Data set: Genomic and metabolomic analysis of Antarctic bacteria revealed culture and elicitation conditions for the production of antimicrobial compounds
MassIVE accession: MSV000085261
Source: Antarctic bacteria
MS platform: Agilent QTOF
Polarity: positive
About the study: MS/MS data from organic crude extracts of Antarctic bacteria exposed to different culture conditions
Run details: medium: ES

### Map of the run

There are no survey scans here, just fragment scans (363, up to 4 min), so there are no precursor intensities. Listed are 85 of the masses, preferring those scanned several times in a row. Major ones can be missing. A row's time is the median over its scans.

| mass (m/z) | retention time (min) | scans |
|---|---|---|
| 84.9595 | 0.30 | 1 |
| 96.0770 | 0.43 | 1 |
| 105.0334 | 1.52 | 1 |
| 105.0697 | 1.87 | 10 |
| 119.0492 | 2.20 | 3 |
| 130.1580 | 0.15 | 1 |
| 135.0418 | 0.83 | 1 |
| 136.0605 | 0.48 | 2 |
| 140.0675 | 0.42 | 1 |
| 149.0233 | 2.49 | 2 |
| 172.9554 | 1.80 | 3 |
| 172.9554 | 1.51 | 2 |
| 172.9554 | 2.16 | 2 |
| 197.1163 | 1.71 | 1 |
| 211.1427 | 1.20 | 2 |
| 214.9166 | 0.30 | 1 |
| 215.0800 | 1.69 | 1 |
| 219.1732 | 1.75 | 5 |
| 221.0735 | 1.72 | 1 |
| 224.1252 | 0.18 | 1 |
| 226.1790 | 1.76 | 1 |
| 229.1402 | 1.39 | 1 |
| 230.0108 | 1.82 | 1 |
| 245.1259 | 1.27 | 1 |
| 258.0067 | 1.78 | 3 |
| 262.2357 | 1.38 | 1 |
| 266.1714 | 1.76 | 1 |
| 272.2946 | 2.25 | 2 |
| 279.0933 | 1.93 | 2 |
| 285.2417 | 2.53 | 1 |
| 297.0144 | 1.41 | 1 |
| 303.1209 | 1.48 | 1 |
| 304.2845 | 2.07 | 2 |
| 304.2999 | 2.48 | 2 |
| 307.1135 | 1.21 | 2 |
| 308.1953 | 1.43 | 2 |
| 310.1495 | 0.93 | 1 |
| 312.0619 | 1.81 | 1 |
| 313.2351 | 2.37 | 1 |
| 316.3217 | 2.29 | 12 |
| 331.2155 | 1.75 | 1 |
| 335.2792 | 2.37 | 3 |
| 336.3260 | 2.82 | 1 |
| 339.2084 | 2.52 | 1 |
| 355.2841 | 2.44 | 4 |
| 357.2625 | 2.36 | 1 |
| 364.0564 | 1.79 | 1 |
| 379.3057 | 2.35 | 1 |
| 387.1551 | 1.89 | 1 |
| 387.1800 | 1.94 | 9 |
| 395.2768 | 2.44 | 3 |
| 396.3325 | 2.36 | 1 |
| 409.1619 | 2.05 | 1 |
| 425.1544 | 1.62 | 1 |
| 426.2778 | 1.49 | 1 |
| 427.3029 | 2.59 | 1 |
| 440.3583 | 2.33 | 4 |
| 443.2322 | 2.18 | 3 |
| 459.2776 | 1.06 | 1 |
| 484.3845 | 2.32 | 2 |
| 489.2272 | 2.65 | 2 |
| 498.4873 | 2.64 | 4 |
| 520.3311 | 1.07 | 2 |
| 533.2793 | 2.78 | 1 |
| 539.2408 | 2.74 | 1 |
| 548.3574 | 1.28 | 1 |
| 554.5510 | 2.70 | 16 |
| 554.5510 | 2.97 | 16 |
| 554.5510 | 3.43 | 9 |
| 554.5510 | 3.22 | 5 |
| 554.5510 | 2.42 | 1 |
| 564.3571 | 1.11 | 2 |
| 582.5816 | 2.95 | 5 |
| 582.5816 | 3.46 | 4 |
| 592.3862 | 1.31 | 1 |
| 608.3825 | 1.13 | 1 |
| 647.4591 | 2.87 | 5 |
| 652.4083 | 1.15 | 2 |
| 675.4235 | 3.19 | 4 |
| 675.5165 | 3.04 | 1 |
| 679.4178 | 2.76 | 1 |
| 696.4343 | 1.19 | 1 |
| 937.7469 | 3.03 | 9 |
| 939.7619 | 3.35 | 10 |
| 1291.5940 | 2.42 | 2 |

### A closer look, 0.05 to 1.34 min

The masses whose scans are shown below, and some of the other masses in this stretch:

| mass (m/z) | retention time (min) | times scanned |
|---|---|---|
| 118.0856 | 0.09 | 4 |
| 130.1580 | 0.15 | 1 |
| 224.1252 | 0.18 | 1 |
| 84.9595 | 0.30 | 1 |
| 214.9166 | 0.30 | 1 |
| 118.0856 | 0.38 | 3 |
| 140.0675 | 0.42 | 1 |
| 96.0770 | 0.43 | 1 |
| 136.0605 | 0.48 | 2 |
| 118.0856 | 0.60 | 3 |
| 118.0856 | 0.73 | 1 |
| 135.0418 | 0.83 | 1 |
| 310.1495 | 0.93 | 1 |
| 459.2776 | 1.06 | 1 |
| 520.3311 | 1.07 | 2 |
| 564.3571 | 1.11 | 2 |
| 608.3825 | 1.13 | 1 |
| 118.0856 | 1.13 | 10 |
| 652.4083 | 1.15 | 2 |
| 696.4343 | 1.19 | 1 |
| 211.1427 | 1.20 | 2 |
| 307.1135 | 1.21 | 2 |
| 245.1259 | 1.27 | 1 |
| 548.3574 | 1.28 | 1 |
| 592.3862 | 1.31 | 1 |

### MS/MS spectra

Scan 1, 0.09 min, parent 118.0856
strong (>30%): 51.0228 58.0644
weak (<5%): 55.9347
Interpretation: Ion formula C5H12NO2+; adduct and structure open. Estimated probability 0.98.
Peak formulas, by exact mass: 51.0228 C4H3+ | 58.0644 C3H8N+ (loss of C2H4O2)

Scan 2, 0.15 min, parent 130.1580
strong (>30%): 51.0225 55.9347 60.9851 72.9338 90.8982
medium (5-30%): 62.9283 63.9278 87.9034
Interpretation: Ion formula probably C8H20N+. A better scan would help confirm this. Much of the strong signal is not assigned to this ion.

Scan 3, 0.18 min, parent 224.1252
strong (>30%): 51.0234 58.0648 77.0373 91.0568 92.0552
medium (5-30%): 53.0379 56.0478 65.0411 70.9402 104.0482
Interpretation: Ion formula probably C12H18NO3+. A better scan would help confirm this. Estimated probability 0.77.
Peak formulas, by exact mass: 51.0234 C4H3+ | 53.0379 C4H5+ | 56.0478 C3H6N+ | 58.0648 C3H8N+ | 77.0373 C6H5+ | 104.0482 C7H6N+

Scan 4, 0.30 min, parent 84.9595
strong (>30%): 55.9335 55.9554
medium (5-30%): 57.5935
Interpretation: Reads as inorganic or metal-containing ion. A better scan would help confirm this. Estimated probability 0.78.

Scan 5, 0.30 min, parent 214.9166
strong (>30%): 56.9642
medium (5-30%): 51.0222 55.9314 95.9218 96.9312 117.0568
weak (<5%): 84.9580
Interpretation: Reads as inorganic or metal-containing ion. Estimated probability 0.80.

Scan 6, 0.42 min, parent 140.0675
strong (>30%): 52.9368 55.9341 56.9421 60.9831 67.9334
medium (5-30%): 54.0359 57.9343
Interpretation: Ion formula probably C5H11NNaO2+. This ion alone may not settle the call. Much of the strong signal is not assigned to this ion.

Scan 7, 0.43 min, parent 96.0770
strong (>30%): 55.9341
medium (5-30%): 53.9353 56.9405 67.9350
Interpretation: Reads as inorganic or metal-containing ion. Estimated probability 0.80.

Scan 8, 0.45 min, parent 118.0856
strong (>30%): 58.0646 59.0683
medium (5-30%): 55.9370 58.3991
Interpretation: Ion formula C5H12NO2+; adduct and structure open. Estimated probability 1.00.
Peak formulas, by exact mass: 58.0646 C3H8N+ (loss of C2H4O2)

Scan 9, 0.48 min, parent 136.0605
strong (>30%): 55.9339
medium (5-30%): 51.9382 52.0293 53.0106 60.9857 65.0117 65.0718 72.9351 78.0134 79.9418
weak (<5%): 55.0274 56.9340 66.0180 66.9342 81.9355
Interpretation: Ion formula probably C5H6N5+. Much of the strong signal is not assigned to this ion.

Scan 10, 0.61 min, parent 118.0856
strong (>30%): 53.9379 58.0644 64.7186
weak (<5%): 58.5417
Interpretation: Ion formula C5H12NO2+; adduct and structure open. A better scan would help confirm this. Estimated probability 0.96.
Peak formulas, by exact mass: 58.0644 C3H8N+ (loss of C2H4O2)

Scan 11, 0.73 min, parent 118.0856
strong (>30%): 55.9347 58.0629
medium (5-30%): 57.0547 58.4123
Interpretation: Ion formula C5H12NO2+; adduct and structure open. Much of the strong signal is not assigned to this ion.

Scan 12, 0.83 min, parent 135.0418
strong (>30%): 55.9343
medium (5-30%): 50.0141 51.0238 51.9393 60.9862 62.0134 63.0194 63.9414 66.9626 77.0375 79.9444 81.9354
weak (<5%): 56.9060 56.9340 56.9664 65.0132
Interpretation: Ion formula probably C8H7O2+. Much of the strong signal is not assigned to this ion.

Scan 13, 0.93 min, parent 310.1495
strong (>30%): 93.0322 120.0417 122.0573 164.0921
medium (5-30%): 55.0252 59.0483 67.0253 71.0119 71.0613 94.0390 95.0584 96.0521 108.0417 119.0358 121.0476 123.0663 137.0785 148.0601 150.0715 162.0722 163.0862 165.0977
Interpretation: [M+H]+ of C13H19N5O4; a weak lead is COC1C(CO)OC(n2cnc3c(N(C)C)ncnc32)C1O or something close to it. Estimated probability 0.50.
Peak formulas, by exact mass: 59.0483 C3H7O+ | 71.0119 C3H3O2+ | 71.0613 C3H7N2+ | 93.0322 C6H5O+ | 94.0390 C4H4N3+ | 119.0358 C5H3N4+ | 163.0862 C9H11N2O+ | 164.0921 C7H10N5+
Candidates for C13H19N5O4 [M+H]+, with the chance of each: COC1C(CO)OC(n2cnc3c(N(C)C)ncnc32)C1O, p=14% | COC1C(O)C(CO)OC1n1cnc2c(N(C)C)ncnc21, p=5% | COCC1OC(n2cnc3c(N(C)C)ncnc32)C(O)C1O (in silico), p=5% | not listed, p=76%

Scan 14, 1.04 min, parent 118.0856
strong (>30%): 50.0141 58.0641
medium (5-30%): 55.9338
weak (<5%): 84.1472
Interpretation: Ion formula probably C5H12NO2+. Estimated probability 0.90.
Peak formulas, by exact mass: 58.0641 C3H8N+ (loss of C2H4O2)

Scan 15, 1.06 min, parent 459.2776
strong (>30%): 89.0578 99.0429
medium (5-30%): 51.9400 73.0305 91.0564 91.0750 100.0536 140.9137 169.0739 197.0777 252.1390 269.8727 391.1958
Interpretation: Ion formula probably C20H43O11+. This ion alone may not settle the call. Estimated probability 0.73.
Peak formulas, by exact mass: 89.0578 C4H9O2+ | 91.0750 C4H11O2+ | 99.0429 C5H7O2+

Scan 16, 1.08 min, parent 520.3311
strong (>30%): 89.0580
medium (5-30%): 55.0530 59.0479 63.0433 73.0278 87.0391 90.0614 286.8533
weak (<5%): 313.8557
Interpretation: [M+NH4]+ of C22H46O12, probably undecaethylene glycol, OCCOCCOCCOCCOCCOCCOCCOCCOCCOCCOCCO. Estimated probability 0.84.
Peak formulas, by exact mass: 55.0530 C4H7+ | 59.0479 C3H7O+ | 63.0433 C2H7O2+ | 73.0278 C3H5O2+ | 89.0580 C4H9O2+
Candidates for C22H46O12 [M+NH4]+, with the chance of each: undecaethylene glycol, OCCOCCOCCOCCOCCOCCOCCOCCOCCOCCOCCO, p=84% | not listed, p=16%

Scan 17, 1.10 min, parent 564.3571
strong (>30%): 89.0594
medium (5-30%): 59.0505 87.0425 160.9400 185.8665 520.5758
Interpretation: [M+NH4]+ of C24H50O13, probably dodecaethylene glycol, OCCOCCOCCOCCOCCOCCOCCOCCOCCOCCOCCOCCO. Estimated probability 0.82.
Peak formulas, by exact mass: 59.0505 C3H7O+ | 87.0425 C4H7O2+ | 89.0594 C4H9O2+
Candidates for C24H50O13 [M+NH4]+, with the chance of each: dodecaethylene glycol, OCCOCCOCCOCCOCCOCCOCCOCCOCCOCCOCCOCCO, p=82% | not listed, p=18%

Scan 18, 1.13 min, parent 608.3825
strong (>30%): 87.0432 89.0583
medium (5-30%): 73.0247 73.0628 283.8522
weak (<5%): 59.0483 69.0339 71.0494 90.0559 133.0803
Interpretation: [M+NH4]+ of C26H54O14, probably HO-PEG13-OH, OCCOCCOCCOCCOCCOCCOCCOCCOCCOCCOCCOCCOCCO. Estimated probability 0.74. Likely class: Organooxygen compounds.
Peak formulas, by exact mass: 71.0494 C4H7O+ | 87.0432 C4H7O2+ | 89.0583 C4H9O2+
Candidates for C26H54O14 [M+NH4]+, with the chance of each: HO-PEG13-OH, OCCOCCOCCOCCOCCOCCOCCOCCOCCOCCOCCOCCOCCO, p=74% | not listed, p=26%

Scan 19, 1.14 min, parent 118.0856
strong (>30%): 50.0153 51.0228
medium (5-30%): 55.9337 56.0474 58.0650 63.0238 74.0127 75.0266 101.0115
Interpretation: Ion formula probably C5H12NO2+. Estimated probability 0.67.
Peak formulas, by exact mass: 51.0228 C4H3+ | 58.0650 C3H8N+ (loss of C2H4O2)

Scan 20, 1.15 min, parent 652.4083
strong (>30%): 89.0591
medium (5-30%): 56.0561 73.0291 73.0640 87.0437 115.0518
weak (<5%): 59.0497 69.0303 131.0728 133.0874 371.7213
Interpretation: [M+NH4]+ of C28H58O15; best candidate, uncertain: HO-PEG14-OH, OCCOCCOCCOCCOCCOCCOCCOCCOCCOCCOCCOCCOCCOCCO. Estimated probability 0.63.
Peak formulas, by exact mass: 73.0291 C3H5O2+ | 73.0640 C4H9O+ | 87.0437 C4H7O2+ | 89.0591 C4H9O2+
Candidates for C28H58O15 [M+NH4]+, with the chance of each: HO-PEG14-OH, OCCOCCOCCOCCOCCOCCOCCOCCOCCOCCOCCOCCOCCOCCO, p=63% | not listed, p=37%

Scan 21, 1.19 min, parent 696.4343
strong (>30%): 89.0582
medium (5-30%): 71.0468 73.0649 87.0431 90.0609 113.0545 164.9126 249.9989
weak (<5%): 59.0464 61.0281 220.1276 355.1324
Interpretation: Small ions: 89.0582 C4H9O2+, 87.0431 C4H7O2+. No formula scored well. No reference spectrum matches.

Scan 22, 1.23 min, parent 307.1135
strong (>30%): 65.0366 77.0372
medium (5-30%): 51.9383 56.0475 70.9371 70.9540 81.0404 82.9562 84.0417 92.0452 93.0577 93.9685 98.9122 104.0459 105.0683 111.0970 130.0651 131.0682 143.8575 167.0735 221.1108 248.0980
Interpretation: Small ions: 130.0651 C9H8N+. No formula scored well. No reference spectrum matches.

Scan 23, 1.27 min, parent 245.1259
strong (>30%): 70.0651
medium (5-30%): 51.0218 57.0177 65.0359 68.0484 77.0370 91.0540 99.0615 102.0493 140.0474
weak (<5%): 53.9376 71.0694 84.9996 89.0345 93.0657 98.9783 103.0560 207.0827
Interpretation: [M+H]+ of C14H16N2O2; a weak lead is cyclo(L-Phe-D-Pro), O=C1NC(Cc2ccccc2)C(=O)N2CCCC12 or something close to it. Estimated probability 0.69.
Peak formulas, by exact mass: 51.0218 C4H3+ | 68.0484 C4H6N+ | 70.0651 C4H8N+ | 77.0370 C6H5+ | 91.0540 C7H7+ | 93.0657 C2H9N2O2+ | 140.0474 C10H6N+

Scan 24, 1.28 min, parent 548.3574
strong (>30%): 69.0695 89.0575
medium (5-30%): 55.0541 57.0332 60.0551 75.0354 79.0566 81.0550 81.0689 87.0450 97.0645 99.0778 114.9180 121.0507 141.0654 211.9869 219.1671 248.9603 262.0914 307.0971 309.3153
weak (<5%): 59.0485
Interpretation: Small ions: 87.0450 C4H7O2+, 69.0695 C5H9+, 57.0332 C3H5O+, 55.0541 C4H7+. No formula scored well. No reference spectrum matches.

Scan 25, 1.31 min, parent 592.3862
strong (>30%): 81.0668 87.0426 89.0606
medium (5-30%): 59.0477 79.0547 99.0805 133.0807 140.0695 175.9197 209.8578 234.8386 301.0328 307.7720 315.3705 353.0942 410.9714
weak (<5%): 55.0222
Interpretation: Small ions: 89.0606 C4H9O2+, 87.0426 C4H7O2+, 79.0547 C6H7+, 59.0477 C3H7O+. No formula scored well. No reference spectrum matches.

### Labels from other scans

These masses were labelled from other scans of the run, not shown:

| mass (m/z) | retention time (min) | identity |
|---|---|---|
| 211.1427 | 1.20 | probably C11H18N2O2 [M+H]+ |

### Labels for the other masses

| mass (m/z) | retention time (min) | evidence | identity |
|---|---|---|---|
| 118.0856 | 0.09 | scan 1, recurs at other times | C5H12NO2+ (perhaps background, or a peak's tail) |
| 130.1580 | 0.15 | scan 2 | tentatively C8H20N+ (the spectrum may be mixed) |
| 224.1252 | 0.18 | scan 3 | tentatively C12H18NO3+ |
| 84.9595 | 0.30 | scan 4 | probably an inorganic or metal-containing ion |
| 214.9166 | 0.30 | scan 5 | probably an inorganic or metal-containing ion |
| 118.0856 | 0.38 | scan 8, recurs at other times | C5H12NO2+ (perhaps background, or a peak's tail) |
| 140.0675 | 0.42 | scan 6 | tentatively C5H11NNaO2+ (the spectrum may be mixed) |
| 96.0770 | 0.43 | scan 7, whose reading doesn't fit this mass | no label |
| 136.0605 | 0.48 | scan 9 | tentatively C5H6N5+ (the spectrum may be mixed) |
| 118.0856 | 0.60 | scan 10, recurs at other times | probably C5H12NO2+ (perhaps background, or a peak's tail) |
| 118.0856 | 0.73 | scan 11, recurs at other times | probably C5H12NO2+ (the spectrum may be mixed) (perhaps background, or a peak's tail) |
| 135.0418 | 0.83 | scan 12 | tentatively C8H7O2+ (the spectrum may be mixed) |
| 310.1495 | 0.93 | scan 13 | tentatively COC1C(CO)OC(n2cnc3c(N(C)C)ncnc32)C1O or an isomer, C13H19N5O4 [M+H]+ |
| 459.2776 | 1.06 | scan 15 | tentatively C20H43O11+ |
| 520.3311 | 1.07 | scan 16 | likely undecaethylene glycol, C22H46O12 [M+NH4]+, usually a lab contaminant |
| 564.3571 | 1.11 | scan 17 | likely dodecaethylene glycol, C24H50O13 [M+NH4]+, usually a lab contaminant |
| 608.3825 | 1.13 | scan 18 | likely HO-PEG13-OH, C26H54O14 [M+NH4]+, usually a lab contaminant |
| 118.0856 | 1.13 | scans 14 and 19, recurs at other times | tentatively C5H12NO2+ (perhaps background, or a peak's tail) |
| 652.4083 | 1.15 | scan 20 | tentatively HO-PEG14-OH, C28H58O15 [M+NH4]+, usually a lab contaminant |
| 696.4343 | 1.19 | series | probably a PEG-type polymer or detergent, one of a series 44.026 Da apart in neutral mass |
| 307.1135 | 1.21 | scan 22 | no label |
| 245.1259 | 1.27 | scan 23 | tentatively cyclo(L-Phe-D-Pro) or an isomer, C14H16N2O2 [M+H]+ |
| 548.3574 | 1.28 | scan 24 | no label |
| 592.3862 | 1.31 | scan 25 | no label |